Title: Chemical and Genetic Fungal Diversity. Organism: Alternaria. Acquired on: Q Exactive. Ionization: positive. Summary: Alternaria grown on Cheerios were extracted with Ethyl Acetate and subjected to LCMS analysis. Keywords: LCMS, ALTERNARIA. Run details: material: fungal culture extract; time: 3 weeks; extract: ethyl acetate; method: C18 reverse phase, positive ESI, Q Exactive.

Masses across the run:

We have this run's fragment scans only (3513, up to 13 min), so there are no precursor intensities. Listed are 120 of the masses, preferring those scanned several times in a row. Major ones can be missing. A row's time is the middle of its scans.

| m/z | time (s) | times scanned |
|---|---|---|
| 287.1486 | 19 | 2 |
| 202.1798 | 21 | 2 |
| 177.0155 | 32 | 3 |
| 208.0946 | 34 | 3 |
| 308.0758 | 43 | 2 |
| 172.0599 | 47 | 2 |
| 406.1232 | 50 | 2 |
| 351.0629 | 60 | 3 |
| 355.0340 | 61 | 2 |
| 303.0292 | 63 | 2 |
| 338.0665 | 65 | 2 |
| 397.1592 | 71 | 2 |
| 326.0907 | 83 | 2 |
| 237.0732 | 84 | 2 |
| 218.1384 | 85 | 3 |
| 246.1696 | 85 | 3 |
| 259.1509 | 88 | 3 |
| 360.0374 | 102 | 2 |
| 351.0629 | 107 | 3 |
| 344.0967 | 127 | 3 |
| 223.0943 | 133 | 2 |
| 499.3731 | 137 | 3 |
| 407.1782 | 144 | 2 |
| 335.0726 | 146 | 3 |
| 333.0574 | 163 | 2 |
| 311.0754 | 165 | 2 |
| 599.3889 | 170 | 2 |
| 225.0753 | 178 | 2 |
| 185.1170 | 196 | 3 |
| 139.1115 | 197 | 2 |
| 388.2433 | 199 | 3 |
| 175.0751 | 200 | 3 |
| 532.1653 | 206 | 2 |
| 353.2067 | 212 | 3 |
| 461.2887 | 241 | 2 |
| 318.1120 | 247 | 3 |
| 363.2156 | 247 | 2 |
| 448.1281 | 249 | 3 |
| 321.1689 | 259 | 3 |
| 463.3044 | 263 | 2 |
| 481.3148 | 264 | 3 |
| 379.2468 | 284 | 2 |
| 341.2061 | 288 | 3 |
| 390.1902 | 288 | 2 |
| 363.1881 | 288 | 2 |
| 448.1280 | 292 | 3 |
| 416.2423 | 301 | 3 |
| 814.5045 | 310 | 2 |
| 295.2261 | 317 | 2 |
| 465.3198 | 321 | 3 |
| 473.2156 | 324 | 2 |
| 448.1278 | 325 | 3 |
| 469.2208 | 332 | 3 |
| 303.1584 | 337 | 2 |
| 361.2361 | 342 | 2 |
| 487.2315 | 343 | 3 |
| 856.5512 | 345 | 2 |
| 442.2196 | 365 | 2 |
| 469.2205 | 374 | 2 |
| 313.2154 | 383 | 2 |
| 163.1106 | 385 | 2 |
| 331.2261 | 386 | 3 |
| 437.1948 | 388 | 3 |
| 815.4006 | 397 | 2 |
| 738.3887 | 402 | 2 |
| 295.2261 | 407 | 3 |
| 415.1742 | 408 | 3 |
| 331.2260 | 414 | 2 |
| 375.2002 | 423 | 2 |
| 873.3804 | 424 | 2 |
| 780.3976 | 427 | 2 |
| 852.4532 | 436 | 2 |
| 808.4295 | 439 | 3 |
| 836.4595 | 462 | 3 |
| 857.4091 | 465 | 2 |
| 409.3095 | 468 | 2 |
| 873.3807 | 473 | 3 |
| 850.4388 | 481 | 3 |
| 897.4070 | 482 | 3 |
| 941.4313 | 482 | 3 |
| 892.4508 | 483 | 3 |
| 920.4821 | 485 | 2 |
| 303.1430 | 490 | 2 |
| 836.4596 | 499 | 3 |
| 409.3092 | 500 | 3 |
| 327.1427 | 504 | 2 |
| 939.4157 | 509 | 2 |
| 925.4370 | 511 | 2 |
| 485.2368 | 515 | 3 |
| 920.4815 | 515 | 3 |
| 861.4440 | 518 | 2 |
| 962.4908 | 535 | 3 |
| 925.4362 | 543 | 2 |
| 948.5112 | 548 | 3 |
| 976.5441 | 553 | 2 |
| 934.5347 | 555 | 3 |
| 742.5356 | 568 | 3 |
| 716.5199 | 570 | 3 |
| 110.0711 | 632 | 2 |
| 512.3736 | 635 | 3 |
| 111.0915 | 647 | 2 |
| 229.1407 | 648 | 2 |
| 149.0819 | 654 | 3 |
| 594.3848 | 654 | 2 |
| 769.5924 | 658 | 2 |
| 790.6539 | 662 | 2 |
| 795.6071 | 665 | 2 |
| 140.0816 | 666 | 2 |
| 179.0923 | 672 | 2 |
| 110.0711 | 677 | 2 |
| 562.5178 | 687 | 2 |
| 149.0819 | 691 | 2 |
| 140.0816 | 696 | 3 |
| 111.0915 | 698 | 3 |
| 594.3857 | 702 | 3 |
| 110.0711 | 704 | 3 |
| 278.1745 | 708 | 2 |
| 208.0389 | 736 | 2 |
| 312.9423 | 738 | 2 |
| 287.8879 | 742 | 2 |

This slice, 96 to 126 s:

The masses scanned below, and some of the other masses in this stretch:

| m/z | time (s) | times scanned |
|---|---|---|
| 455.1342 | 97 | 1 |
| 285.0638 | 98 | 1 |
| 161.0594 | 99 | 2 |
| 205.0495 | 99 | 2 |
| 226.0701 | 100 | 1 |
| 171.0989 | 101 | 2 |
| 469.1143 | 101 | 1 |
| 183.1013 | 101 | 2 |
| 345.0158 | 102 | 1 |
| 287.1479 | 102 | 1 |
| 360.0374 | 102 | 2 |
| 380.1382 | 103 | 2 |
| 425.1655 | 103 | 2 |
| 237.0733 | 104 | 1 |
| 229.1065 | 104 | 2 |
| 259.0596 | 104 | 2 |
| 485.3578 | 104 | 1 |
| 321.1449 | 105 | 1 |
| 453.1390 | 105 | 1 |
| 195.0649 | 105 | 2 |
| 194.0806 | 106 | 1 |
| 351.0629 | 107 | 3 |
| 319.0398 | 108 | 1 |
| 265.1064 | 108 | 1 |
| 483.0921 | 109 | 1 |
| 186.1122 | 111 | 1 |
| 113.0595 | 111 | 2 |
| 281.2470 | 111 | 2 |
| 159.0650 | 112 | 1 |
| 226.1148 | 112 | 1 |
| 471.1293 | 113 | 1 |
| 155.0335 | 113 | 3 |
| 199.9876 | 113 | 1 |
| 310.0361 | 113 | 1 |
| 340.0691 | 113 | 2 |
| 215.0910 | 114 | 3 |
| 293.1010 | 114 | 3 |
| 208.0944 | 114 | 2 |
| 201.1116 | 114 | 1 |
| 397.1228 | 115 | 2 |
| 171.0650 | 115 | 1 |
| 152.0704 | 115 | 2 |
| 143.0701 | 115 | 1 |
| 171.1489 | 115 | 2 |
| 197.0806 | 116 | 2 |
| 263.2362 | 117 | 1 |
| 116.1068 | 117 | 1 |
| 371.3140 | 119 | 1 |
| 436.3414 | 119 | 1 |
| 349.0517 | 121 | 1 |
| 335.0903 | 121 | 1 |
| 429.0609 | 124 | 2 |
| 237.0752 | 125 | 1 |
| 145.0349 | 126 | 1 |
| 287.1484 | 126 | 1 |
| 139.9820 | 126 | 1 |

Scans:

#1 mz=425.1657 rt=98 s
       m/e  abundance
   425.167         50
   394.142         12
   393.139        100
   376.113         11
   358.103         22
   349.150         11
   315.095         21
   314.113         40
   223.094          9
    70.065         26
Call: C18H25N4O8+; most likely C18H24N4O8 as [M+H]+. No structure assigned.
Peak assignments:
  70.065 = C4H8N+
  314.113 = C16H16N3O4+
  315.095 = C13H17NO8+•
  349.150 = C16H21N4O5+
  358.103 = C17H16N3O6+
  376.113 = C17H18N3O7+
  393.139 = C17H21N4O7+
  425.167 = precursor

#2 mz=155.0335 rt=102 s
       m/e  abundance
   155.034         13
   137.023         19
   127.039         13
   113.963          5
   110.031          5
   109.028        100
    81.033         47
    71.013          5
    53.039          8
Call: The ion is C7H7O4+.
Peak assignments:
  53.039 = C4H5+
  71.013 = C3H3O2+
  81.033 = C5H5O+
  109.028 = C6H5O2+
  127.039 = C6H7O3+
  137.023 = C7H5O3+
  155.034 = precursor

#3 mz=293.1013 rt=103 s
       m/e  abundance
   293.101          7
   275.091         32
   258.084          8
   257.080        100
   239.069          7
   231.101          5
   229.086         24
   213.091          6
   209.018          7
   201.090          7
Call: Level 3: C15H16O6 | [M+H]+ | Altenuene or isomer | COc1cc(O)c2c(c1)C1=CC(O)C(O)CC1(C)OC2=O. Belongs to Organoheterocyclic compounds / Benzopyrans.
Peak assignments:
  201.090 = C13H13O2+
  213.091 = C14H13O2+
  229.086 = C14H13O3+
  231.101 = C14H15O3+
  239.069 = C15H11O3+
  257.080 = C15H13O4+
  275.091 = C15H15O5+
  293.101 = precursor

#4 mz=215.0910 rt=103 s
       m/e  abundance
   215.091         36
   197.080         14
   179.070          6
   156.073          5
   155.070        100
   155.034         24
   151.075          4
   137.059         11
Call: The ion is C10H15O5+.
Peak assignments:
  137.059 = C8H9O2+
  151.075 = C9H11O2+
  155.034 = C7H7O4+
  155.070 = C8H11O3+
  179.070 = C10H11O3+
  197.080 = C10H13O4+
  215.091 = precursor

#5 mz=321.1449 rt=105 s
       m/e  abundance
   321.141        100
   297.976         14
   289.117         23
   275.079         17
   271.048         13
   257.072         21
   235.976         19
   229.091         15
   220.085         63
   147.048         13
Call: Formula: undetermined. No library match.

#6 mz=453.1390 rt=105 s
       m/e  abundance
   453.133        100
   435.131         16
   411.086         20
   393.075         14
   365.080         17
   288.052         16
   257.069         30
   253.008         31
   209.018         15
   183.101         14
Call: Formula: undetermined. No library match.

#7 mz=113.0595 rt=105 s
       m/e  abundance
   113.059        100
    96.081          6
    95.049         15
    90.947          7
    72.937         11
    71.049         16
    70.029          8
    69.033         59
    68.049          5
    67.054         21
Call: The ion is C6H9O2+.
Structure candidates for C6H10O3 [M+H-H2O]+, most likely first:
  14% (Hydroxyethyl)methacrylate, C=C(C)C(=O)OCCO
  86% not listed
Peak assignments:
  67.054 = C5H7+
  69.033 = C4H5O+
  71.049 = C4H7O+
  95.049 = C6H7O+
  113.059 = precursor

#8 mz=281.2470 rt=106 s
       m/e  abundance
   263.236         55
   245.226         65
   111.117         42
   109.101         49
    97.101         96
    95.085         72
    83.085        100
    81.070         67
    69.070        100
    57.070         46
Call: The ion is C18H33O2+. Likely class: Fatty Acyls.
Peak assignments:
  57.070 = C4H9+
  69.070 = C5H9+
  81.070 = C6H9+
  83.085 = C6H11+
  95.085 = C7H11+
  97.101 = C7H13+
  109.101 = C8H13+
  111.117 = C8H15+
  245.226 = C18H29+
  263.236 = C18H31O+

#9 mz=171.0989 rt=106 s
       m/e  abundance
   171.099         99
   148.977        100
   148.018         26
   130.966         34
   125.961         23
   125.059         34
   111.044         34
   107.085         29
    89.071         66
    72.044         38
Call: Small ions: 125.059 C7H9O2+, 111.044 C6H7O2+. Formula: undetermined. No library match.

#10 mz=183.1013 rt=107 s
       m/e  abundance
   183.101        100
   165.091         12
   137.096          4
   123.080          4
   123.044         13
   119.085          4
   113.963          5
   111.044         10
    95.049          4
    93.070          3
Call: The ion is C10H15O3+.
Peak assignments:
  93.070 = C7H9+
  95.049 = C6H7O+
  111.044 = C6H7O2+
  119.085 = C9H11+
  123.044 = C7H7O2+
  123.080 = C8H11O+
  137.096 = C9H13O+
  165.091 = C10H13O2+
  183.101 = precursor

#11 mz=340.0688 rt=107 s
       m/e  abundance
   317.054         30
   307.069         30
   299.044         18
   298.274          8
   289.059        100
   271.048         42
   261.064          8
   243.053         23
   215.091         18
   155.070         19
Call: Reads as metal adduct ion.

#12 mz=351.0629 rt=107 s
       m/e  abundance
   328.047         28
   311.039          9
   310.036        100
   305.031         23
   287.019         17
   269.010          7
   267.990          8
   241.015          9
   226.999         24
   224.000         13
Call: Likely iron adduct ion: FeC14H19N2O5+.

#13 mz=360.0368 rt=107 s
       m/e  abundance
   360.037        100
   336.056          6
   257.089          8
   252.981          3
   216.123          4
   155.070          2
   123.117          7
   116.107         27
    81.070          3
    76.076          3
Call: Small ions: 155.070 C8H11O3+, 123.117 C9H15+, 116.107 C6H14NO+, 81.070 C6H9+, 76.076 C3H10NO+. Ranked ion formulas (unconfirmed): C12H17ClNNaO6P+, score 0.21. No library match.

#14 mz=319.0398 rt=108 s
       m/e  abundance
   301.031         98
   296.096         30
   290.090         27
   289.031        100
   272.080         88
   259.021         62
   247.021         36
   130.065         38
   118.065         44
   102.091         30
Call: Reads as metal adduct ion.

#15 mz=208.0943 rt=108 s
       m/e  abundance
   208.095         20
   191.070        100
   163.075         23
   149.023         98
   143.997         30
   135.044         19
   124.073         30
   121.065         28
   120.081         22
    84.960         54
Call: The ion is C9H15NNaO3+. This ion alone may not settle the call.

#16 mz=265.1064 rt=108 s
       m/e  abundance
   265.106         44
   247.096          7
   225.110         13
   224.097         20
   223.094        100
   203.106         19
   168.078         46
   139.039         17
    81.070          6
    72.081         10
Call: Tentative composition C14H17O5+. Much of the strong signal is not assigned to this ion.

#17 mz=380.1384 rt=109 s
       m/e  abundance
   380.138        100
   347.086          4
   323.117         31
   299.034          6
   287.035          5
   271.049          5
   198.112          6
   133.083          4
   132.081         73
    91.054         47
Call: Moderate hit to Benzomalvin B, c1cccc(C=C2c3nc4ccccc4c(=O)n3-c3ccccc3C(=O)N2C)c1; C24H17N3O2 as [M+H]+. The formula is firmer than the structure. Compound class: Pyrimidodiazepines.
Peak assignments:
  91.054 = C7H7+
  132.081 = C9H10N+
  323.117 = C22H15N2O+
  380.138 = precursor

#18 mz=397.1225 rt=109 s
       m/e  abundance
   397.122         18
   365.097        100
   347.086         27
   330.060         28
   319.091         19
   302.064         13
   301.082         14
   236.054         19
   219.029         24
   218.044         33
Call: Precursor loses CH4O to 365.097. Ranked ion formulas (unconfirmed): C17H21N2O9+, score 0.34. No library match.

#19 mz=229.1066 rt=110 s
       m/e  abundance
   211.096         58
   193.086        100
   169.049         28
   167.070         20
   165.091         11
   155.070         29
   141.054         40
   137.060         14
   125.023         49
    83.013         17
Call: The ion is C11H17O5+. Likely class: Pyrans.
Peak assignments:
  83.013 = C4H3O2+
  125.023 = C6H5O3+
  137.060 = C8H9O2+
  141.054 = C7H9O3+
  155.070 = C8H11O3+
  165.091 = C10H13O2+
  167.070 = C9H11O3+
  169.049 = C8H9O4+
  193.086 = C11H13O3+
  211.096 = C11H15O4+

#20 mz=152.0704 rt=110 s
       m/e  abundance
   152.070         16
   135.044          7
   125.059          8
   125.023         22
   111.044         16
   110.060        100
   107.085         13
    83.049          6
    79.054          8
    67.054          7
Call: The ion is C8H10NO2+.
Peak assignments:
  67.054 = C5H7+
  79.054 = C6H7+
  83.049 = C5H7O+
  110.060 = C6H8NO+
  111.044 = C6H7O2+
  125.059 = C7H9O2+
  135.044 = C8H7O2+
  152.070 = precursor

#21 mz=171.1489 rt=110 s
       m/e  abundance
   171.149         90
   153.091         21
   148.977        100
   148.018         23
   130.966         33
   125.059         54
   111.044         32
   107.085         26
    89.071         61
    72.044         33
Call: The ion is C9H19N2O+. A better scan would help confirm this.

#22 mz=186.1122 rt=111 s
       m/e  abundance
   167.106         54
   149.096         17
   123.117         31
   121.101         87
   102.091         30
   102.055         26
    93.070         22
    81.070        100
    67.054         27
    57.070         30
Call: C9H16NO3+; most likely C9H15NO3 as [M+H]+. No structure assigned. A better scan would help confirm this.
Structure candidates for C9H15NO3 [M+H]+, most likely first:
  6% CC(=O)CC(=O)NC(=O)CC(C)C (in silico)
  5% 2-methyl-N-(3-oxobutanoyl)butanamide, CCC(C)C(=O)NC(=O)CC(C)=O
  4% N-(3-oxobutanoyl)pentanamide, CCCCC(=O)NC(=O)CC(C)=O
  85% not listed
Peak assignments:
  57.070 = C4H9+
  67.054 = C5H7+
  81.070 = C6H9+
  93.070 = C7H9+
  102.055 = C4H8NO2+
  102.091 = C5H12NO+

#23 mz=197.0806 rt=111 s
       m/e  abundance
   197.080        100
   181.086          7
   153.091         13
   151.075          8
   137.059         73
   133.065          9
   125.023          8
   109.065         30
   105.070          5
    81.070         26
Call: C10H13O4+; most likely C10H12O4 as [M+H]+. No structure assigned.
Peak assignments:
  81.070 = C6H9+
  105.070 = C8H9+
  109.065 = C7H9O+
  125.023 = C6H5O3+
  133.065 = C9H9O+
  137.059 = C8H9O2+
  151.075 = C9H11O2+
  153.091 = C9H13O2+
  197.080 = precursor

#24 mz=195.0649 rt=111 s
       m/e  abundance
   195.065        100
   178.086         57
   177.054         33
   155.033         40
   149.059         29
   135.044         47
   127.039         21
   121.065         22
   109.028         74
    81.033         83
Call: The ion is C10H11O4+.
Peak assignments:
  81.033 = C5H5O+
  109.028 = C6H5O2+
  121.065 = C8H9O+
  127.039 = C6H7O3+
  135.044 = C8H7O2+
  149.059 = C9H9O2+
  155.033 = C7H7O4+
  177.054 = C10H9O3+
  195.065 = precursor

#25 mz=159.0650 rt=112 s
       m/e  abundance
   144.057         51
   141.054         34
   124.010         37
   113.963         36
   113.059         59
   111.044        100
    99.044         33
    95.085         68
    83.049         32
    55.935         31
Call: C7H11O4+; most likely C7H10O4 as [M+H]+. No structure assigned.

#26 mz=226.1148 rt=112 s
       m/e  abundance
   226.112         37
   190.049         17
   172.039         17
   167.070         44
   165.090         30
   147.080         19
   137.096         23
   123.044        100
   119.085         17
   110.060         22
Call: C12H17O4+; most likely C12H16O4 as [M+H]+. No structure assigned. The selected precursor is its M+1 isotope peak.

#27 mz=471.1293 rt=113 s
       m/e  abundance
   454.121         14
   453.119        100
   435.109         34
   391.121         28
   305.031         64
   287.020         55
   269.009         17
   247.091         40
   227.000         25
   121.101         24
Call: Precursor loses H2O to 453.119, 2 H2O to 435.109. Small ions: 121.101 C9H13+. Ranked ion formulas (unconfirmed): C20H22F3N4O4S+, score 0.20. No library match.

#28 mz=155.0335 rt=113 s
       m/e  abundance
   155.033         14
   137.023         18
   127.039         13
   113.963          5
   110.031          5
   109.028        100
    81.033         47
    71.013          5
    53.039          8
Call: The ion is C7H7O4+.
Peak assignments:
  53.039 = C4H5+
  71.013 = C3H3O2+
  81.033 = C5H5O+
  109.028 = C6H5O2+
  127.039 = C6H7O3+
  137.023 = C7H5O3+
  155.033 = precursor

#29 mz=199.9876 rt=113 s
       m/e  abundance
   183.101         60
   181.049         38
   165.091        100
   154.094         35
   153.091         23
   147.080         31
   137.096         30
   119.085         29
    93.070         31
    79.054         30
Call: Likely iron adduct ion: FeC5H8N2O3+. A better scan would help confirm this.

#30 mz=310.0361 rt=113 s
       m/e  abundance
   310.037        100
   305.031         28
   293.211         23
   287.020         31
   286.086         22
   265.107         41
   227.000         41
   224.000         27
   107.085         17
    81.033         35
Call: Likely iron adduct ion: FeC12H16NO5+. A better scan would help confirm this.

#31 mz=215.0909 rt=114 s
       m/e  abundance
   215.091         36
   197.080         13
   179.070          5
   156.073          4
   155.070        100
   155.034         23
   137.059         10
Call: C10H15O5+; most likely C10H14O5 as [M+H]+. No structure assigned.
Peak assignments:
  137.059 = C8H9O2+
  155.034 = C7H7O4+
  155.070 = C8H11O3+
  179.070 = C10H11O3+
  197.080 = C10H13O4+
  215.091 = precursor

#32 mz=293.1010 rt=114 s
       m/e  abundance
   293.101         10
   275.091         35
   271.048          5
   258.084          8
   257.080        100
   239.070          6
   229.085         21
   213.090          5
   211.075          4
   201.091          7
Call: Tentative: Altenuene (C15H16O6, [M+H]+), COc1cc(O)c2c(c1)C1=CC(O)C(O)CC1(C)OC2=O, or a close isomer. Compound class: Benzopyrans.
Peak assignments:
  201.091 = C13H13O2+
  211.075 = C14H11O2+
  213.090 = C14H13O2+
  229.085 = C14H13O3+
  239.070 = C15H11O3+
  257.080 = C15H13O4+
  275.091 = C15H15O5+
  293.101 = precursor

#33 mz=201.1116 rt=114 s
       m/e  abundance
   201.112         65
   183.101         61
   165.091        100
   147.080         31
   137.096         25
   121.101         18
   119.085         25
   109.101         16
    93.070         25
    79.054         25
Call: C10H17O4+; most likely C10H16O4 as [M+H]+. No structure assigned.
Peak assignments:
  79.054 = C6H7+
  93.070 = C7H9+
  109.101 = C8H13+
  119.085 = C9H11+
  121.101 = C9H13+
  137.096 = C9H13O+
  147.080 = C10H11O+
  165.091 = C10H13O2+
  183.101 = C10H15O3+
  201.112 = precursor

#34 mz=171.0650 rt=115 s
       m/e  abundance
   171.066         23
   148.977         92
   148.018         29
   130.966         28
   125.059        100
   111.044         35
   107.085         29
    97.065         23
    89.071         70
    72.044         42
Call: C8H11O4+; most likely C8H10O4 as [M+H]+. No structure assigned.

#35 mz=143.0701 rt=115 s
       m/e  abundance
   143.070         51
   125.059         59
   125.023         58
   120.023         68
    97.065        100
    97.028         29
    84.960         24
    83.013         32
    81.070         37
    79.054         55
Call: Precursor loses H2O to 125.059, CH2O2 to 97.065, C2H6O to 97.028, CH2O2 + H2O to 79.054. Small ions: 125.059 C7H9O2+, 97.065 C6H9O+, 97.028 C5H5O2+, 83.013 C4H3O2+, 81.070 C6H9+, 79.054 C6H7+. Formula: undetermined. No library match.

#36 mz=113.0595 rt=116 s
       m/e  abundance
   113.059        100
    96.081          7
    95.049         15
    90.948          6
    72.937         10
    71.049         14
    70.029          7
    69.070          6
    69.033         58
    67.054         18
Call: The ion is C6H9O2+.
Structure candidates for C6H10O3 [M+H-H2O]+, most likely first:
  14% (Hydroxyethyl)methacrylate, C=C(C)C(=O)OCCO
  86% not listed
Peak assignments:
  67.054 = C5H7+
  69.033 = C4H5O+
  69.070 = C5H9+
  71.049 = C4H7O+
  95.049 = C6H7O+
  113.059 = precursor

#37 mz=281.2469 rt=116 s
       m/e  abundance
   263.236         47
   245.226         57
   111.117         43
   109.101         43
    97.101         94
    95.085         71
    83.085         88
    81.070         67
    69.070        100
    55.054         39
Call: The ion is C18H33O2+. Likely class: Fatty Acyls.
Peak assignments:
  55.054 = C4H7+
  69.070 = C5H9+
  81.070 = C6H9+
  83.085 = C6H11+
  95.085 = C7H11+
  97.101 = C7H13+
  109.101 = C8H13+
  111.117 = C8H15+
  245.226 = C18H29+
  263.236 = C18H31O+

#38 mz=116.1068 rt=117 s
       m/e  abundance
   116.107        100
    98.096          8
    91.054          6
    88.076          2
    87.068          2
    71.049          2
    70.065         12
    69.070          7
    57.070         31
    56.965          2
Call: The ion is C6H14NO+.
Peak assignments:
  57.070 = C4H9+
  69.070 = C5H9+
  70.065 = C4H8N+
  71.049 = C4H7O+
  88.076 = C4H10NO+
  98.096 = C6H12N+
  116.107 = precursor

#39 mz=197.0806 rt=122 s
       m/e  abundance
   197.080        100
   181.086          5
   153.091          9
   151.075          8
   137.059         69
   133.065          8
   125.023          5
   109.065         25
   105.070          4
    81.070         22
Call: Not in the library, but it fragments like Terrein (CCCC1CC(=O)C(=O)C1=O) offset by +42.0106 = +C2H2O. Likely C10H12O4, observed as [M+H]+. The scaffold is a hypothesis.
Peak assignments:
  81.070 = C6H9+
  109.065 = C7H9O+
  133.065 = C9H9O+
  137.059 = C8H9O2+
  151.075 = C9H11O2+
  197.080 = precursor

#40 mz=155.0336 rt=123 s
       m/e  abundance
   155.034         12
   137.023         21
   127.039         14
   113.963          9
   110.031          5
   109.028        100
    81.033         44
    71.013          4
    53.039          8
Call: The ion is C7H7O4+.
Peak assignments:
  53.039 = C4H5+
  71.013 = C3H3O2+
  81.033 = C5H5O+
  109.028 = C6H5O2+
  127.039 = C6H7O3+
  137.023 = C7H5O3+
  155.034 = precursor

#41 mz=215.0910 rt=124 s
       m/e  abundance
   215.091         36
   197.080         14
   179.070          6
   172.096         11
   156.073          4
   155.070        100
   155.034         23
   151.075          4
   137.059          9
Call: C10H15O5+; most likely C10H14O5 as [M+H]+. No structure assigned.
Peak assignments:
  137.059 = C8H9O2+
  151.075 = C9H11O2+
  155.034 = C7H7O4+
  155.070 = C8H11O3+
  179.070 = C10H11O3+
  197.080 = C10H13O4+
  215.091 = precursor

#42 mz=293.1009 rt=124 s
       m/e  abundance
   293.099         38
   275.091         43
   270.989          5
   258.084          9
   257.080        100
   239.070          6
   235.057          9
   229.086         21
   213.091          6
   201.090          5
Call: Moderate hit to Altenuene, C1=C2c3cc(OC)cc(O)c3C(=O)OC2(C)CC(O)C1O; C15H16O6 as [M+H]+. The formula is firmer than the structure. Belongs to Organoheterocyclic compounds > Benzopyrans.
Peak assignments:
  213.091 = C14H13O2+
  229.086 = C14H13O3+
  239.070 = C15H11O3+
  257.080 = C15H13O4+
  275.091 = C15H15O5+
  293.099 = precursor

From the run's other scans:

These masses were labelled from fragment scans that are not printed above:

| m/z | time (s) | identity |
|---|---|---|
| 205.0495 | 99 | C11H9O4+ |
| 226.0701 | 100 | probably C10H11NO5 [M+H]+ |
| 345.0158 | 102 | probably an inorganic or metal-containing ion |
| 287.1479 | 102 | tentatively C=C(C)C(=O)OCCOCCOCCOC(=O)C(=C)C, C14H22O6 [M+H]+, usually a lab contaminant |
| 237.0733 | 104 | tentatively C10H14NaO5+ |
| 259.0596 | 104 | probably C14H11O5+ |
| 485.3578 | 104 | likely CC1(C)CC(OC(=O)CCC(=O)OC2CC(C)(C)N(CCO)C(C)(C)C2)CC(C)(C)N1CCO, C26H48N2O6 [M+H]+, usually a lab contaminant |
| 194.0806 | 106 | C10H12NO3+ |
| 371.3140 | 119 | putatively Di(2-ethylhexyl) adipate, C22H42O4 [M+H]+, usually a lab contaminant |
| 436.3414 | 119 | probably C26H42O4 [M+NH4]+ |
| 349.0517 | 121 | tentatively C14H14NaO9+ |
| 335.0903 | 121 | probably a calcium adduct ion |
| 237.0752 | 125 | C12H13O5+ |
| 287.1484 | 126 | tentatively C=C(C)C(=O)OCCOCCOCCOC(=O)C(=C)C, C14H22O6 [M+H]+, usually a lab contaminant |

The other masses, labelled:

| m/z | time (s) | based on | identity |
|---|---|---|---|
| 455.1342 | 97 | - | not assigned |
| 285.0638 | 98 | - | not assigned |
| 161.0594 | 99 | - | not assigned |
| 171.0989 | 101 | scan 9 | not assigned |
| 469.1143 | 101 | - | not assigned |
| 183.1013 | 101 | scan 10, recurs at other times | C10H15O3+ (perhaps background, or a peak's tail) |
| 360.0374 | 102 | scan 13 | not assigned |
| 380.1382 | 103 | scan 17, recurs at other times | tentatively Benzomalvin B or an isomer, C24H17N3O2 [M+H]+ (perhaps background, or a peak's tail) |
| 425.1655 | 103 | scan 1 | probably C18H24N4O8 [M+H]+ |
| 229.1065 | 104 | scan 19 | C11H17O5+ |
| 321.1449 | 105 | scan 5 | not assigned |
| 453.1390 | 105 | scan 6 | not assigned |
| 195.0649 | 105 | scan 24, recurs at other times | C10H11O4+ (perhaps background, or a peak's tail) |
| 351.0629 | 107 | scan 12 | probably an iron adduct ion |
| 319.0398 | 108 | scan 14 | probably a metal adduct ion |
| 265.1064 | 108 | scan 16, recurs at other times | tentatively C14H17O5+ (the spectrum may be mixed) (perhaps background, or a peak's tail) |
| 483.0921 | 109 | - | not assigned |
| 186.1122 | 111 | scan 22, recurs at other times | probably C9H15NO3 [M+H]+ (perhaps background, or a peak's tail) |
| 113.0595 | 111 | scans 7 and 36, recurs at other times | C6H9O2+ (perhaps background, or a peak's tail) |
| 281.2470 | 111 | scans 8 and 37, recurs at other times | C18H33O2+ (perhaps background, or a peak's tail) |
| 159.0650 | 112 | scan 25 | probably C7H10O4 [M+H]+ |
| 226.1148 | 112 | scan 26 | perhaps an isotope peak of C12H17O4+ |
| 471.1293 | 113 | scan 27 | not assigned |
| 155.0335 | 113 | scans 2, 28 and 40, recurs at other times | C7H7O4+ (perhaps background, or a peak's tail) |
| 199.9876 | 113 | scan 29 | probably an iron adduct ion |
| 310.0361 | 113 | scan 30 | probably an iron adduct ion |
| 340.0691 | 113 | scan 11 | probably a metal adduct ion |
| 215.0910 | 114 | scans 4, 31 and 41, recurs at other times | probably C10H14O5 [M+H]+ (perhaps background, or a peak's tail) |
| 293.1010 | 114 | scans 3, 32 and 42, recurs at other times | tentatively Altenuene or an isomer, C15H16O6 [M+H]+ (perhaps background, or a peak's tail) |
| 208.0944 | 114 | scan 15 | probably C9H15NNaO3+ |
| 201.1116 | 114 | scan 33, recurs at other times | probably C10H16O4 [M+H]+ (perhaps background, or a peak's tail) |
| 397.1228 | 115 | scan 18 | not assigned |
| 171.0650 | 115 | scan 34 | probably C8H10O4 [M+H]+ |
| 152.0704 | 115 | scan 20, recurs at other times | C8H10NO2+ (perhaps background, or a peak's tail) |
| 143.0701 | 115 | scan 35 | not assigned |
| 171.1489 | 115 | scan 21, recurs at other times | probably C9H19N2O+ (perhaps background, or a peak's tail) |
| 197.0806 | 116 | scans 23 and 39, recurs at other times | probably C10H12O4 [M+H]+ (perhaps background, or a peak's tail) |
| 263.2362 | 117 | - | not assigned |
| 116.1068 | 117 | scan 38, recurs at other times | C6H14NO+ (perhaps background, or a peak's tail) |
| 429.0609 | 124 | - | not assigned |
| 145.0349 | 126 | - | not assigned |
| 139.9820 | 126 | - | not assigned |